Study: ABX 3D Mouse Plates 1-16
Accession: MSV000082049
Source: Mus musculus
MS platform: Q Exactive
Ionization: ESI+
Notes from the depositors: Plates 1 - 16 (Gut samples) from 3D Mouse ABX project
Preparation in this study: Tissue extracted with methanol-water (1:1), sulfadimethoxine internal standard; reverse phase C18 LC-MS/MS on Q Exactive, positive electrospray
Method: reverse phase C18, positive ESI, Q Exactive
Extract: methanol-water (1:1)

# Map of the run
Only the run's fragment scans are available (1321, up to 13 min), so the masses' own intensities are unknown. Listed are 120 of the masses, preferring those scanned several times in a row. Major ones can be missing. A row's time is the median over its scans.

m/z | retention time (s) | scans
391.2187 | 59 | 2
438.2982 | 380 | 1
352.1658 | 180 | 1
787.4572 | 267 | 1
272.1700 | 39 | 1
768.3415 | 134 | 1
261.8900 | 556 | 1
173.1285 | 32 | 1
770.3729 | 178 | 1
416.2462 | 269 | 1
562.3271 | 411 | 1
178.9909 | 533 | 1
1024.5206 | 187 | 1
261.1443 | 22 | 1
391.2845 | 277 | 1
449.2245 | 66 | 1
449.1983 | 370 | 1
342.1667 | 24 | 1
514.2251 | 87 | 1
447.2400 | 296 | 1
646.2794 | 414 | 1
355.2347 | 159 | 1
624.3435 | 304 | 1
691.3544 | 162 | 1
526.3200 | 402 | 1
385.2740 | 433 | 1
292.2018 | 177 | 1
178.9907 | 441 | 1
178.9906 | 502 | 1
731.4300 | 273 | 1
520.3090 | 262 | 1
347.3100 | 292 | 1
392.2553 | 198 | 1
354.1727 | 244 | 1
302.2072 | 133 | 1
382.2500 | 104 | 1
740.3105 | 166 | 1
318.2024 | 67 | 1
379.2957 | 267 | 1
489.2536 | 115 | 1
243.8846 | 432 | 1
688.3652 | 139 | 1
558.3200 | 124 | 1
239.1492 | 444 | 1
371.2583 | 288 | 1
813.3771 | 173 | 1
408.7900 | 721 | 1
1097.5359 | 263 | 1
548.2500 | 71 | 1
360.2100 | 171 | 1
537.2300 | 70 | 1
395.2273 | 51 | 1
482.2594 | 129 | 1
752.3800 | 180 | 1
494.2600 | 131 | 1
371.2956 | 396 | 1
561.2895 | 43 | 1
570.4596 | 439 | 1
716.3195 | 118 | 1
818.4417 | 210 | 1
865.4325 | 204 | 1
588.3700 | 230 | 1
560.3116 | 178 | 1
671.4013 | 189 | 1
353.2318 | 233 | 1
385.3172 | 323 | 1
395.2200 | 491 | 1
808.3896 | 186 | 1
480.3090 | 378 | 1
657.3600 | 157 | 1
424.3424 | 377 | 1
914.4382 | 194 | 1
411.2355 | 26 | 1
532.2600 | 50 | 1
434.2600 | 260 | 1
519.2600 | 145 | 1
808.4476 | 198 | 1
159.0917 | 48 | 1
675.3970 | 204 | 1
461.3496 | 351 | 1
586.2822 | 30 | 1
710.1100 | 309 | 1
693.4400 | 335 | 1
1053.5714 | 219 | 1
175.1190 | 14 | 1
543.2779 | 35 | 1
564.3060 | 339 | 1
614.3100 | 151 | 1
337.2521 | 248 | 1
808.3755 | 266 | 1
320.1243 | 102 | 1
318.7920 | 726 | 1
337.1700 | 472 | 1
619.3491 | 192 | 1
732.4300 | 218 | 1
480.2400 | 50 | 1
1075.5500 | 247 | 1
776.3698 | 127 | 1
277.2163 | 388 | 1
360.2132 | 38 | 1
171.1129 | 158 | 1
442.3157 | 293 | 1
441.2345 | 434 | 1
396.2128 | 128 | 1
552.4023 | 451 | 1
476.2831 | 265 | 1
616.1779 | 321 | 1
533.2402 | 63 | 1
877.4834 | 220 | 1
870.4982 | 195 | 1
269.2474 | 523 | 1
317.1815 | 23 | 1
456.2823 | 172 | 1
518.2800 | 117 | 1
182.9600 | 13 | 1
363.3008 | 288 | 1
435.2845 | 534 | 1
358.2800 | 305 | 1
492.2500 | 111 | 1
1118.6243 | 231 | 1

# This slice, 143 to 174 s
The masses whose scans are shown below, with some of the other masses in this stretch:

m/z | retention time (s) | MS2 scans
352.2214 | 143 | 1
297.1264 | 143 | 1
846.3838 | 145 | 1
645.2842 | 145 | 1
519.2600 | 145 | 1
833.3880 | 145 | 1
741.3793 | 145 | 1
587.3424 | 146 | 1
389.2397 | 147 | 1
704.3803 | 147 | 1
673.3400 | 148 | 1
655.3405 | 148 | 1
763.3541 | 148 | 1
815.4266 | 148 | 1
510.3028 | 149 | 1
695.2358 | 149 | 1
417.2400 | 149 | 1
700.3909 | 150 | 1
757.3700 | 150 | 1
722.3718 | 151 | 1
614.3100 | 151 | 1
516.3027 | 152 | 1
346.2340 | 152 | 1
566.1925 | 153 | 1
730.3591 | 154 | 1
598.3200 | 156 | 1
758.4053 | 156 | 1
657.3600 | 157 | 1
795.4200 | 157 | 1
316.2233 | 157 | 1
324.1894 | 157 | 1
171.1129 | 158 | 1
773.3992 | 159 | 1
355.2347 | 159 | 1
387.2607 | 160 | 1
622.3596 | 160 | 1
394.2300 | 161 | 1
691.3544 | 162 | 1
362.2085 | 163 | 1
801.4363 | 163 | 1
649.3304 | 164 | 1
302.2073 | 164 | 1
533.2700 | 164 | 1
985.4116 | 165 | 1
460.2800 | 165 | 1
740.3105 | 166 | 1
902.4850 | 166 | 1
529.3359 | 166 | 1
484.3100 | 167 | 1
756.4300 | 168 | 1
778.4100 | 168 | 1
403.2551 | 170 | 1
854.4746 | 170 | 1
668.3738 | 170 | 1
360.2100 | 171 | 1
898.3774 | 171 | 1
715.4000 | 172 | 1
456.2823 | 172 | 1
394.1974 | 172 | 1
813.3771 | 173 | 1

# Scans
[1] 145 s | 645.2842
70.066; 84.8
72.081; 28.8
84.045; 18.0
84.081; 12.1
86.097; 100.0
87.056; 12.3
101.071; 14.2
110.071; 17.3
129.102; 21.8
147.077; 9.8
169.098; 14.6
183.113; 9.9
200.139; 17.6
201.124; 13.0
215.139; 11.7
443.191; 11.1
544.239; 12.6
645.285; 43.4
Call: Likely formula C28H42N6O10 ([M+Na]+, ion C28H42N6NaO10+). Likely class: Polypeptides. Another ion of the same compound would help confirm this.
Peak assignments:
  645.285: precursor
  215.139: C10H19N2O3+
  201.124: C9H17N2O3+
  200.139: C9H18N3O2+
  183.113: C9H15N2O2+
  169.098: C8H13N2O2+
  147.077: C5H11N2O3+
  110.071: C5H8N3+
  101.071: C4H9N2O+
  87.056: C3H7N2O+
  86.097: C5H12N+
  84.081: C5H10N+
  84.045: C4H6NO+
  72.081: C4H10N+
  70.066: C4H8N+

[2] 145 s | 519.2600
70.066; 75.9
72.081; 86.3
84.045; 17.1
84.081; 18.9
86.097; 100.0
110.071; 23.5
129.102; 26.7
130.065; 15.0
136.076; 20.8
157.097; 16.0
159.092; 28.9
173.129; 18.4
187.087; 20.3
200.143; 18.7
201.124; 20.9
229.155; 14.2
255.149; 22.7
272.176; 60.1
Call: Formula candidates: C29H35N4O5+ 0.09. By mass alone: 159.092 C10H11N2+, 157.097 C7H13N2O2+, 136.076 C8H10NO+, 130.065 C9H8N+, 110.071 C5H8N3+, 86.097 C5H12N+, 84.081 C5H10N+, 84.045 C4H6NO+, 72.081 C4H10N+, 70.066 C4H8N+.

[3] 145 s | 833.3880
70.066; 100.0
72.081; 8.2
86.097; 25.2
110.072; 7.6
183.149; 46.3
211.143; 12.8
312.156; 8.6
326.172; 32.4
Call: By mass alone: 110.072 C5H8N3+, 86.097 C5H12N+, 72.081 C4H10N+, 70.066 C4H8N+.

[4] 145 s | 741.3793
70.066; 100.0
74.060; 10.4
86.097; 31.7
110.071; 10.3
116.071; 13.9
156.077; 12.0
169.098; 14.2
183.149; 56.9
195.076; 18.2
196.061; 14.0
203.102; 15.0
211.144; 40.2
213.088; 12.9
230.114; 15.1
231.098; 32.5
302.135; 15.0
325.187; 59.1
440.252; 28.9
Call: Likely formula C32H52N8O12 ([M+H]+, ion C32H53N8O12+).
Candidates for C32H52N8O12 [M+H]+, with the chance of each:
  CC(C)CC(NC(=O)C1CCCN1C(=O)C(C)NC(=O)C(CCC(=O)O)NC(=O)C(N)C(C)O)C(=O)NC(CC(N)=O)C(=O)N1CCCC1C(=O)O (in silico): 0.12
  other: 0.88
Peak assignments:
  302.135: C12H20N3O6+
  231.098: C9H15N2O5+
  230.114: C9H16N3O4+
  211.144: C11H19N2O2+
  203.102: C8H15N2O4+
  196.061: C9H10NO4+
  195.076: C9H11N2O3+
  183.149: C10H19N2O+
  169.098: C8H13N2O2+
  156.077: C6H10N3O2+
  116.071: C5H10NO2+
  110.071: C5H8N3+
  86.097: C5H12N+
  74.060: C3H8NO+
  70.066: C4H8N+

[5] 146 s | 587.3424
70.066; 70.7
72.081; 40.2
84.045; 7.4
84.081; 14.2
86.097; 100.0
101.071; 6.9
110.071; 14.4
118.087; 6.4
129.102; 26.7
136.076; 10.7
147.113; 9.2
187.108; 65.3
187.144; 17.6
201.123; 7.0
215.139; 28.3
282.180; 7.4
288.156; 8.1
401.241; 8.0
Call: Likely formula C26H46N6O9 ([M+H]+, ion C26H47N6O9+). This scan alone may not settle the call.
Peak assignments:
  401.241: C18H33N4O6+
  288.156: C12H22N3O5+
  215.139: C10H19N2O3+
  201.123: C9H17N2O3+
  187.144: C9H19N2O2+
  187.108: C8H15N2O3+
  147.113: C6H15N2O2+
  136.076: C8H10NO+
  118.087: C5H12NO2+
  110.071: C5H8N3+
  101.071: C4H9N2O+
  86.097: C5H12N+
  84.081: C5H10N+
  84.045: C4H6NO+
  72.081: C4H10N+
  70.066: C4H8N+

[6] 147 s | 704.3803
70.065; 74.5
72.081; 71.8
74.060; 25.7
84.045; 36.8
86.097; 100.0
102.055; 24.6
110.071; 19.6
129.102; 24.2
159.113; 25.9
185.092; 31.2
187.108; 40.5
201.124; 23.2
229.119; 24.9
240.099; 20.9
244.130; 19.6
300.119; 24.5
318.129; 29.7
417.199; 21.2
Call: By mass alone: 159.113 C7H15N2O2+, 110.071 C5H8N3+, 102.055 C4H8NO2+, 86.097 C5H12N+, 84.045 C4H6NO+, 74.060 C3H8NO+, 72.081 C4H10N+, 70.065 C4H8N+.

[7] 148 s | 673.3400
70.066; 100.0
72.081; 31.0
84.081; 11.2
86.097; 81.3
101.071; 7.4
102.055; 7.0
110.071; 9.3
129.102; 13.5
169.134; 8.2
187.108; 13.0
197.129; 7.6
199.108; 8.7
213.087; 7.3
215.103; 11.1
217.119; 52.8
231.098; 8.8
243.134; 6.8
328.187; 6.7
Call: Tentative composition C29H49N6O12+.
Peak assignments:
  328.187: C15H26N3O5+
  243.134: C11H19N2O4+
  231.098: C9H15N2O5+
  217.119: C9H17N2O4+
  215.103: C9H15N2O4+
  213.087: C9H13N2O4+
  199.108: C9H15N2O3+
  197.129: C10H17N2O2+
  187.108: C8H15N2O3+
  169.134: C9H17N2O+
  110.071: C5H8N3+
  102.055: C4H8NO2+
  101.071: C4H9N2O+
  86.097: C5H12N+
  84.081: C5H10N+
  72.081: C4H10N+
  70.066: C4H8N+

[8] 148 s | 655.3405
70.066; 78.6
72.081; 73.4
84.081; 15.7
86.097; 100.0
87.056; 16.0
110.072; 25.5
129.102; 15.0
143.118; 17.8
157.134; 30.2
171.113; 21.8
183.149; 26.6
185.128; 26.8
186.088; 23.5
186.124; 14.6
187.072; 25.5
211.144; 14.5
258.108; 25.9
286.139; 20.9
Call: Likely formula C28H46N8O10 ([M+H]+, ion C28H47N8O10+).
Peak assignments:
  258.108: C10H16N3O5+
  211.144: C11H19N2O2+
  187.072: C7H11N2O4+
  186.124: C8H16N3O2+
  186.088: C7H12N3O3+
  185.128: C9H17N2O2+
  183.149: C10H19N2O+
  171.113: C8H15N2O2+
  157.134: C8H17N2O+
  143.118: C7H15N2O+
  110.072: C5H8N3+
  87.056: C3H7N2O+
  86.097: C5H12N+
  84.081: C5H10N+
  72.081: C4H10N+
  70.066: C4H8N+

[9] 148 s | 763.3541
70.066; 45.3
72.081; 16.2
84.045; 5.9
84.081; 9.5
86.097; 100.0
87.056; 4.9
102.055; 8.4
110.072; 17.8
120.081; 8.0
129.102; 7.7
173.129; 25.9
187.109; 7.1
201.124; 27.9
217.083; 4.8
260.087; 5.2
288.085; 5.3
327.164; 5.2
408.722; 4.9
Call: Tentative composition C31H52N10NaO9S+. Another ion of the same compound would help confirm this.
Peak assignments:
  201.124: C9H17N2O3+
  173.129: C8H17N2O2+
  120.081: C8H10N+
  110.072: C5H8N3+
  102.055: C4H8NO2+
  87.056: C3H7N2O+
  86.097: C5H12N+
  84.081: C5H10N+
  84.045: C4H6NO+
  72.081: C4H10N+
  70.066: C4H8N+

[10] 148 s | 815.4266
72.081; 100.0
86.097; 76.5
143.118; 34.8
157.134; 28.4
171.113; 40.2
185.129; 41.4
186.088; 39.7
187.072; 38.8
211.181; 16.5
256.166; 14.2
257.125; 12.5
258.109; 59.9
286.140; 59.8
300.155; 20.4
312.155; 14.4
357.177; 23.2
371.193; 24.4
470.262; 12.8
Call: By mass alone: 171.113 C8H15N2O2+, 157.134 C8H17N2O+, 143.118 C7H15N2O+, 86.097 C5H12N+, 72.081 C4H10N+.

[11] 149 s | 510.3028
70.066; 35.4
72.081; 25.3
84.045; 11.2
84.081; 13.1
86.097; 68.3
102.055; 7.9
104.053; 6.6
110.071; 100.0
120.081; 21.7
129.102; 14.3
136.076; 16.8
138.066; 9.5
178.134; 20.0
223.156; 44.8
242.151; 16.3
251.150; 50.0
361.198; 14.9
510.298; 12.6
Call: Likely formula C23H39N7O6 ([M+H]+, ion C23H40N7O6+). This scan alone may not settle the call.
Peak assignments:
  510.298: precursor
  361.198: C17H25N6O3+
  242.151: C11H20N3O3+
  223.156: C11H19N4O+
  178.134: C10H16N3+
  138.066: C6H8N3O+
  136.076: C8H10NO+
  120.081: C8H10N+
  110.071: C5H8N3+
  102.055: C4H8NO2+
  86.097: C5H12N+
  84.081: C5H10N+
  84.045: C4H6NO+
  72.081: C4H10N+
  70.066: C4H8N+

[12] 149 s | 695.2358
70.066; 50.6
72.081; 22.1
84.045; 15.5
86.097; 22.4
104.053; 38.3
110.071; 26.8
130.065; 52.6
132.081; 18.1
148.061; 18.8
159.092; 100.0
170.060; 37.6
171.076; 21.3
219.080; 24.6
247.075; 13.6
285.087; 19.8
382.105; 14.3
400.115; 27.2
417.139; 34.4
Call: Likely formula C29H38N6O12S ([M+H]+, ion C29H39N6O12S+).
Candidates for C29H38N6O12S [M+H]+, with the chance of each:
  CSCCC(NC(=O)C(CC(=O)O)NC(=O)C(CC(=O)O)NC(=O)C(N)Cc1c[nH]c2ccccc12)C(=O)NC(CCC(=O)O)C(=O)O (in silico): 0.23
  other: 0.77
Peak assignments:
  171.076: C7H11N2O3+
  159.092: C10H11N2+
  148.061: C5H10NO4+
  132.081: C9H10N+
  130.065: C9H8N+
  110.071: C5H8N3+
  104.053: C4H10NS+
  86.097: C5H12N+
  84.045: C4H6NO+
  72.081: C4H10N+
  70.066: C4H8N+

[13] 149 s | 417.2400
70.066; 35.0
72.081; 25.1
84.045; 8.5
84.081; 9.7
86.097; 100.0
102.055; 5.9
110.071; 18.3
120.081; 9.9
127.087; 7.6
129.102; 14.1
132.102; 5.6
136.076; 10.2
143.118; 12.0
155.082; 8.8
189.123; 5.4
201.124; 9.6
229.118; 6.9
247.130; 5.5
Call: Formula candidates: C23H33N2O5+ 0.13. By mass alone: 155.082 C7H11N2O2+, 143.118 C7H15N2O+, 136.076 C8H10NO+, 132.102 C6H14NO2+, 127.087 C6H11N2O+, 120.081 C8H10N+, 110.071 C5H8N3+, 102.055 C4H8NO2+, 86.097 C5H12N+, 84.081 C5H10N+, 84.045 C4H6NO+, 72.081 C4H10N+, 70.066 C4H8N+.

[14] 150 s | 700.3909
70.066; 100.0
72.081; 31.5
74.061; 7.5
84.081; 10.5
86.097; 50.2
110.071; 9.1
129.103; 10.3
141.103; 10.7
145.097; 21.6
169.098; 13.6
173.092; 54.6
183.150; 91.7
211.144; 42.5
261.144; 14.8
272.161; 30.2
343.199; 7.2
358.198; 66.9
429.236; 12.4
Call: Likely formula C31H53N7O11 ([M+H]+, ion C31H54N7O11+).
Candidates for C31H53N7O11 [M+H]+, with the chance of each:
  CC(C)CC(NC(=O)C1CCCN1C(=O)C(C)NC(=O)C(NC(=O)C(C)NC(=O)C(N)C(C)O)C(C)C)C(=O)NC(CCC(=O)O)C(=O)O (in silico): 0.13
  other: 0.87
Peak assignments:
  429.236: C19H33N4O7+
  343.199: C15H27N4O5+
  272.161: C12H22N3O4+
  261.144: C11H21N2O5+
  211.144: C11H19N2O2+
  183.150: C10H19N2O+
  173.092: C7H13N2O3+
  169.098: C8H13N2O2+
  145.097: C6H13N2O2+
  141.103: C7H13N2O+
  110.071: C5H8N3+
  86.097: C5H12N+
  84.081: C5H10N+
  74.061: C3H8NO+
  72.081: C4H10N+
  70.066: C4H8N+

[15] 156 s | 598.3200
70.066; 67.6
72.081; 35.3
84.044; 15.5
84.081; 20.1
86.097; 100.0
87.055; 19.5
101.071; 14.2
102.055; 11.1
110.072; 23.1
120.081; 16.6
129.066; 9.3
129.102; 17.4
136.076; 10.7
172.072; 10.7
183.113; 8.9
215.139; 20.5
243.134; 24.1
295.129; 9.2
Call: Tentative composition C26H44N7O9+. Another ion of the same compound would help confirm this.
Peak assignments:
  295.129: C14H19N2O5+
  243.134: C11H19N2O4+
  215.139: C10H19N2O3+
  183.113: C9H15N2O2+
  172.072: C6H10N3O3+
  136.076: C8H10NO+
  129.066: C5H9N2O2+
  120.081: C8H10N+
  110.072: C5H8N3+
  102.055: C4H8NO2+
  101.071: C4H9N2O+
  87.055: C3H7N2O+
  86.097: C5H12N+
  84.081: C5H10N+
  84.044: C4H6NO+
  72.081: C4H10N+
  70.066: C4H8N+

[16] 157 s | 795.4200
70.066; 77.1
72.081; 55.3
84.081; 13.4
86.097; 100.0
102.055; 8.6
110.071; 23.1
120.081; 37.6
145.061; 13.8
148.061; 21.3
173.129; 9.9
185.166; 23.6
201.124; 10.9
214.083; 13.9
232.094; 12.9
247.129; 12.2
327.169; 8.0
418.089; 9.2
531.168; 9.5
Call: By mass alone: 145.061 C5H9N2O3+, 120.081 C8H10N+, 110.071 C5H8N3+, 102.055 C4H8NO2+, 86.097 C5H12N+, 84.081 C5H10N+, 72.081 C4H10N+, 70.066 C4H8N+.

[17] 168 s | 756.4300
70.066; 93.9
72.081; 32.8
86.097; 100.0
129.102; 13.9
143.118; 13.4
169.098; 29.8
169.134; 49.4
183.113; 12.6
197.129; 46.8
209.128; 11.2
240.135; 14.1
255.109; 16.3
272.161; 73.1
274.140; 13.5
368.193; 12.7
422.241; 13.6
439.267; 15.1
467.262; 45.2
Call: By mass alone: 169.134 C9H17N2O+, 169.098 C8H13N2O2+, 86.097 C5H12N+, 72.081 C4H10N+, 70.066 C4H8N+.

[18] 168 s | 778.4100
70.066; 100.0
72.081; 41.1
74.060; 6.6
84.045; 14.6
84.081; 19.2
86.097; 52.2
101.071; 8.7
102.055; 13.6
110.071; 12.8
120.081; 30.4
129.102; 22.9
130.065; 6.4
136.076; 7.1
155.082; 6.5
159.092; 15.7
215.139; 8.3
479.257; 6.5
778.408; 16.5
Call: Tentative composition C35H56N9O11+. Another ion of the same compound would help confirm this.
Peak assignments:
  778.408: precursor
  215.139: C10H19N2O3+
  159.092: C10H11N2+
  155.082: C7H11N2O2+
  136.076: C8H10NO+
  130.065: C9H8N+
  120.081: C8H10N+
  110.071: C5H8N3+
  102.055: C4H8NO2+
  101.071: C4H9N2O+
  86.097: C5H12N+
  84.081: C5H10N+
  84.045: C4H6NO+
  74.060: C3H8NO+
  72.081: C4H10N+
  70.066: C4H8N+

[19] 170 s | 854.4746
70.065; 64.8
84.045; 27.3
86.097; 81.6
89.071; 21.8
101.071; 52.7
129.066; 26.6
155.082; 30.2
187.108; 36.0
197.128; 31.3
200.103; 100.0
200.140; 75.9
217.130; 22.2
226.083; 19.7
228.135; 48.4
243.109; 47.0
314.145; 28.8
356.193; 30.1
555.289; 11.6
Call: Likely formula C37H63N11O12 ([M+H]+, ion C37H64N11O12+).
Peak assignments:
  314.145: C11H24NO9+
  228.135: C10H18N3O3+
  226.083: C9H12N3O4+
  217.130: C8H17N4O3+
  200.140: C9H18N3O2+
  200.103: C8H14N3O3+
  197.128: C10H17N2O2+
  187.108: C8H15N2O3+
  155.082: C7H11N2O2+
  129.066: C5H9N2O2+
  101.071: C4H9N2O+
  89.071: C3H9N2O+
  86.097: C5H12N+
  84.045: C4H6NO+
  70.065: C4H8N+

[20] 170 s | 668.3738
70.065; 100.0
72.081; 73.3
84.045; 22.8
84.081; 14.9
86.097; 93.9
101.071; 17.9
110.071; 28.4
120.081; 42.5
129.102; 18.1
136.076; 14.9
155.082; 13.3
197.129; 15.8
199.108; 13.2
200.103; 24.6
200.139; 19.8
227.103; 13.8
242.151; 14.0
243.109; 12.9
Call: By mass alone: 155.082 C7H11N2O2+, 136.076 C8H10NO+, 120.081 C8H10N+, 110.071 C5H8N3+, 101.071 C4H9N2O+, 86.097 C5H12N+, 84.081 C5H10N+, 84.045 C4H6NO+, 72.081 C4H10N+, 70.065 C4H8N+.

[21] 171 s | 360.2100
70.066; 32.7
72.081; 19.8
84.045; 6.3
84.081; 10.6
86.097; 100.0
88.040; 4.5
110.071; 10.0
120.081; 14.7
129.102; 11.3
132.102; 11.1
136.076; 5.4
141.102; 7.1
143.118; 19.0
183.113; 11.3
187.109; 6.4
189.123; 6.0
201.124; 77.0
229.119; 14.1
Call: By mass alone: 143.118 C7H15N2O+, 141.102 C7H13N2O+, 132.102 C6H14NO2+, 120.081 C8H10N+, 110.071 C5H8N3+, 86.097 C5H12N+, 84.081 C5H10N+, 84.045 C4H6NO+, 72.081 C4H10N+, 70.066 C4H8N+.

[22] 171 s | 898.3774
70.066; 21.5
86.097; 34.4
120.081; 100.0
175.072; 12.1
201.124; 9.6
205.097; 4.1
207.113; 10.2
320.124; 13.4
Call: By mass alone: 120.081 C8H10N+, 86.097 C5H12N+, 70.066 C4H8N+.

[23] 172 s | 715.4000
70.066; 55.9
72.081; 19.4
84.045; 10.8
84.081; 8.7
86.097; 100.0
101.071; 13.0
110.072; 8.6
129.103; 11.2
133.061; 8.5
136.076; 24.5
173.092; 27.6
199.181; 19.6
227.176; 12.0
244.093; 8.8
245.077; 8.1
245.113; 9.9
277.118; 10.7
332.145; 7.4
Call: Formula candidates: C35H59N2O13+ 0.09. By mass alone: 173.092 C7H13N2O3+, 136.076 C8H10NO+, 110.072 C5H8N3+, 101.071 C4H9N2O+, 86.097 C5H12N+, 84.081 C5H10N+, 84.045 C4H6NO+, 72.081 C4H10N+, 70.066 C4H8N+.

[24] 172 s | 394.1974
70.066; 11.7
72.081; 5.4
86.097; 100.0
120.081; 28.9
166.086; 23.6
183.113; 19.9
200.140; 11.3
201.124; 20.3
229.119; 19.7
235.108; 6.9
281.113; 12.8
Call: Likely formula C19H27N3O6 ([M+H]+, ion C19H28N3O6+).
Peak assignments:
  281.113: C13H17N2O5+
  235.108: C12H15N2O3+
  229.119: C10H17N2O4+
  201.124: C9H17N2O3+
  200.140: C9H18N3O2+
  183.113: C9H15N2O2+
  166.086: C9H12NO2+
  120.081: C8H10N+
  86.097: C5H12N+
  72.081: C4H10N+
  70.066: C4H8N+

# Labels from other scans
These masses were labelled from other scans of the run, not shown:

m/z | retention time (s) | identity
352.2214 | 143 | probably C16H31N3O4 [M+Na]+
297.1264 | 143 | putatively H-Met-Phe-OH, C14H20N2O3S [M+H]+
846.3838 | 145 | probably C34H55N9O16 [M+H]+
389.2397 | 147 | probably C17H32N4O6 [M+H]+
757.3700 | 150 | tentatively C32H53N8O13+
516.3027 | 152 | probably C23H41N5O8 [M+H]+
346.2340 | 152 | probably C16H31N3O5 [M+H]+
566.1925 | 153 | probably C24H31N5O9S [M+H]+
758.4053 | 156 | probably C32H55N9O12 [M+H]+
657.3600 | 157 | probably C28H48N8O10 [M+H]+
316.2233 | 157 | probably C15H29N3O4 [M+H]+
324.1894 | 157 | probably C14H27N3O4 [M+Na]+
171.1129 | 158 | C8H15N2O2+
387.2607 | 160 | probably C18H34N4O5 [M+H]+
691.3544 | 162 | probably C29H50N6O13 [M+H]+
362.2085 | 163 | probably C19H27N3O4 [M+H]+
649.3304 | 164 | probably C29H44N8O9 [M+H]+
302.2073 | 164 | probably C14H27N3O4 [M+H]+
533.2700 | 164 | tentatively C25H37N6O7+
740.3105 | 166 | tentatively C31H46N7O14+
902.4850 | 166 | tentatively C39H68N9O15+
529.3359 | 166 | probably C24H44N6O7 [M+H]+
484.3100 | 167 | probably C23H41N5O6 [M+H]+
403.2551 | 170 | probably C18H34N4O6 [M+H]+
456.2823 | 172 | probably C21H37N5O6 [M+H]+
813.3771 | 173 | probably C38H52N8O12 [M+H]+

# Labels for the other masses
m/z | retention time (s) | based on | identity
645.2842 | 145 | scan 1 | probably C28H42N6O10 [M+Na]+
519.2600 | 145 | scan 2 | not assigned
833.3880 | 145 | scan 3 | not assigned
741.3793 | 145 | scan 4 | probably C32H52N8O12 [M+H]+
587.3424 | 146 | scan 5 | probably C26H46N6O9 [M+H]+
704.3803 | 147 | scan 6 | not assigned
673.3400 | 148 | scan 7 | tentatively C29H49N6O12+
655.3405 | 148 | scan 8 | probably C28H46N8O10 [M+H]+
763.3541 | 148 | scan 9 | tentatively C31H52N10NaO9S+
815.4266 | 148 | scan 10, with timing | probably [2M+K]+ of the molecule that gives 389.2397 (C17H32N4O6)
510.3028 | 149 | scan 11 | probably C23H39N7O6 [M+H]+
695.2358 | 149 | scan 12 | probably C29H38N6O12S [M+H]+
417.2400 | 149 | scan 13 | not assigned
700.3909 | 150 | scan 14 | probably C31H53N7O11 [M+H]+
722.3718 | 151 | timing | probably [M+Na]+ of the molecule that gives 700.3909 (C31H53N7O11)
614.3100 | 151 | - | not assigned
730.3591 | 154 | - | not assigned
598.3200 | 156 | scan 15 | tentatively C26H44N7O9+
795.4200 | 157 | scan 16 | not assigned
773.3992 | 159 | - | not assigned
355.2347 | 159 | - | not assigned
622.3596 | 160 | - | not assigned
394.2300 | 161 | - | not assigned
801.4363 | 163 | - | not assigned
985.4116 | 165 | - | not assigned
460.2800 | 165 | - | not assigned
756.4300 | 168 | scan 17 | not assigned
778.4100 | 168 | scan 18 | tentatively C35H56N9O11+
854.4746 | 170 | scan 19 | probably C37H63N11O12 [M+H]+
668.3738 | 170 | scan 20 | not assigned
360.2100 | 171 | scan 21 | not assigned
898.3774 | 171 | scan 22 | not assigned
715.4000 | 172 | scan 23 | not assigned
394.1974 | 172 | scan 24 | probably C19H27N3O6 [M+H]+

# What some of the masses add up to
- At 147 s, 2 masses probably come from one molecule, C17H32N4O6: 389.2397 [M+H]+ and 815.4266 [2M+K]+.
- At 150 s, 2 masses probably come from one molecule, C31H53N7O11: 700.3909 [M+H]+ and 722.3718 [M+Na]+.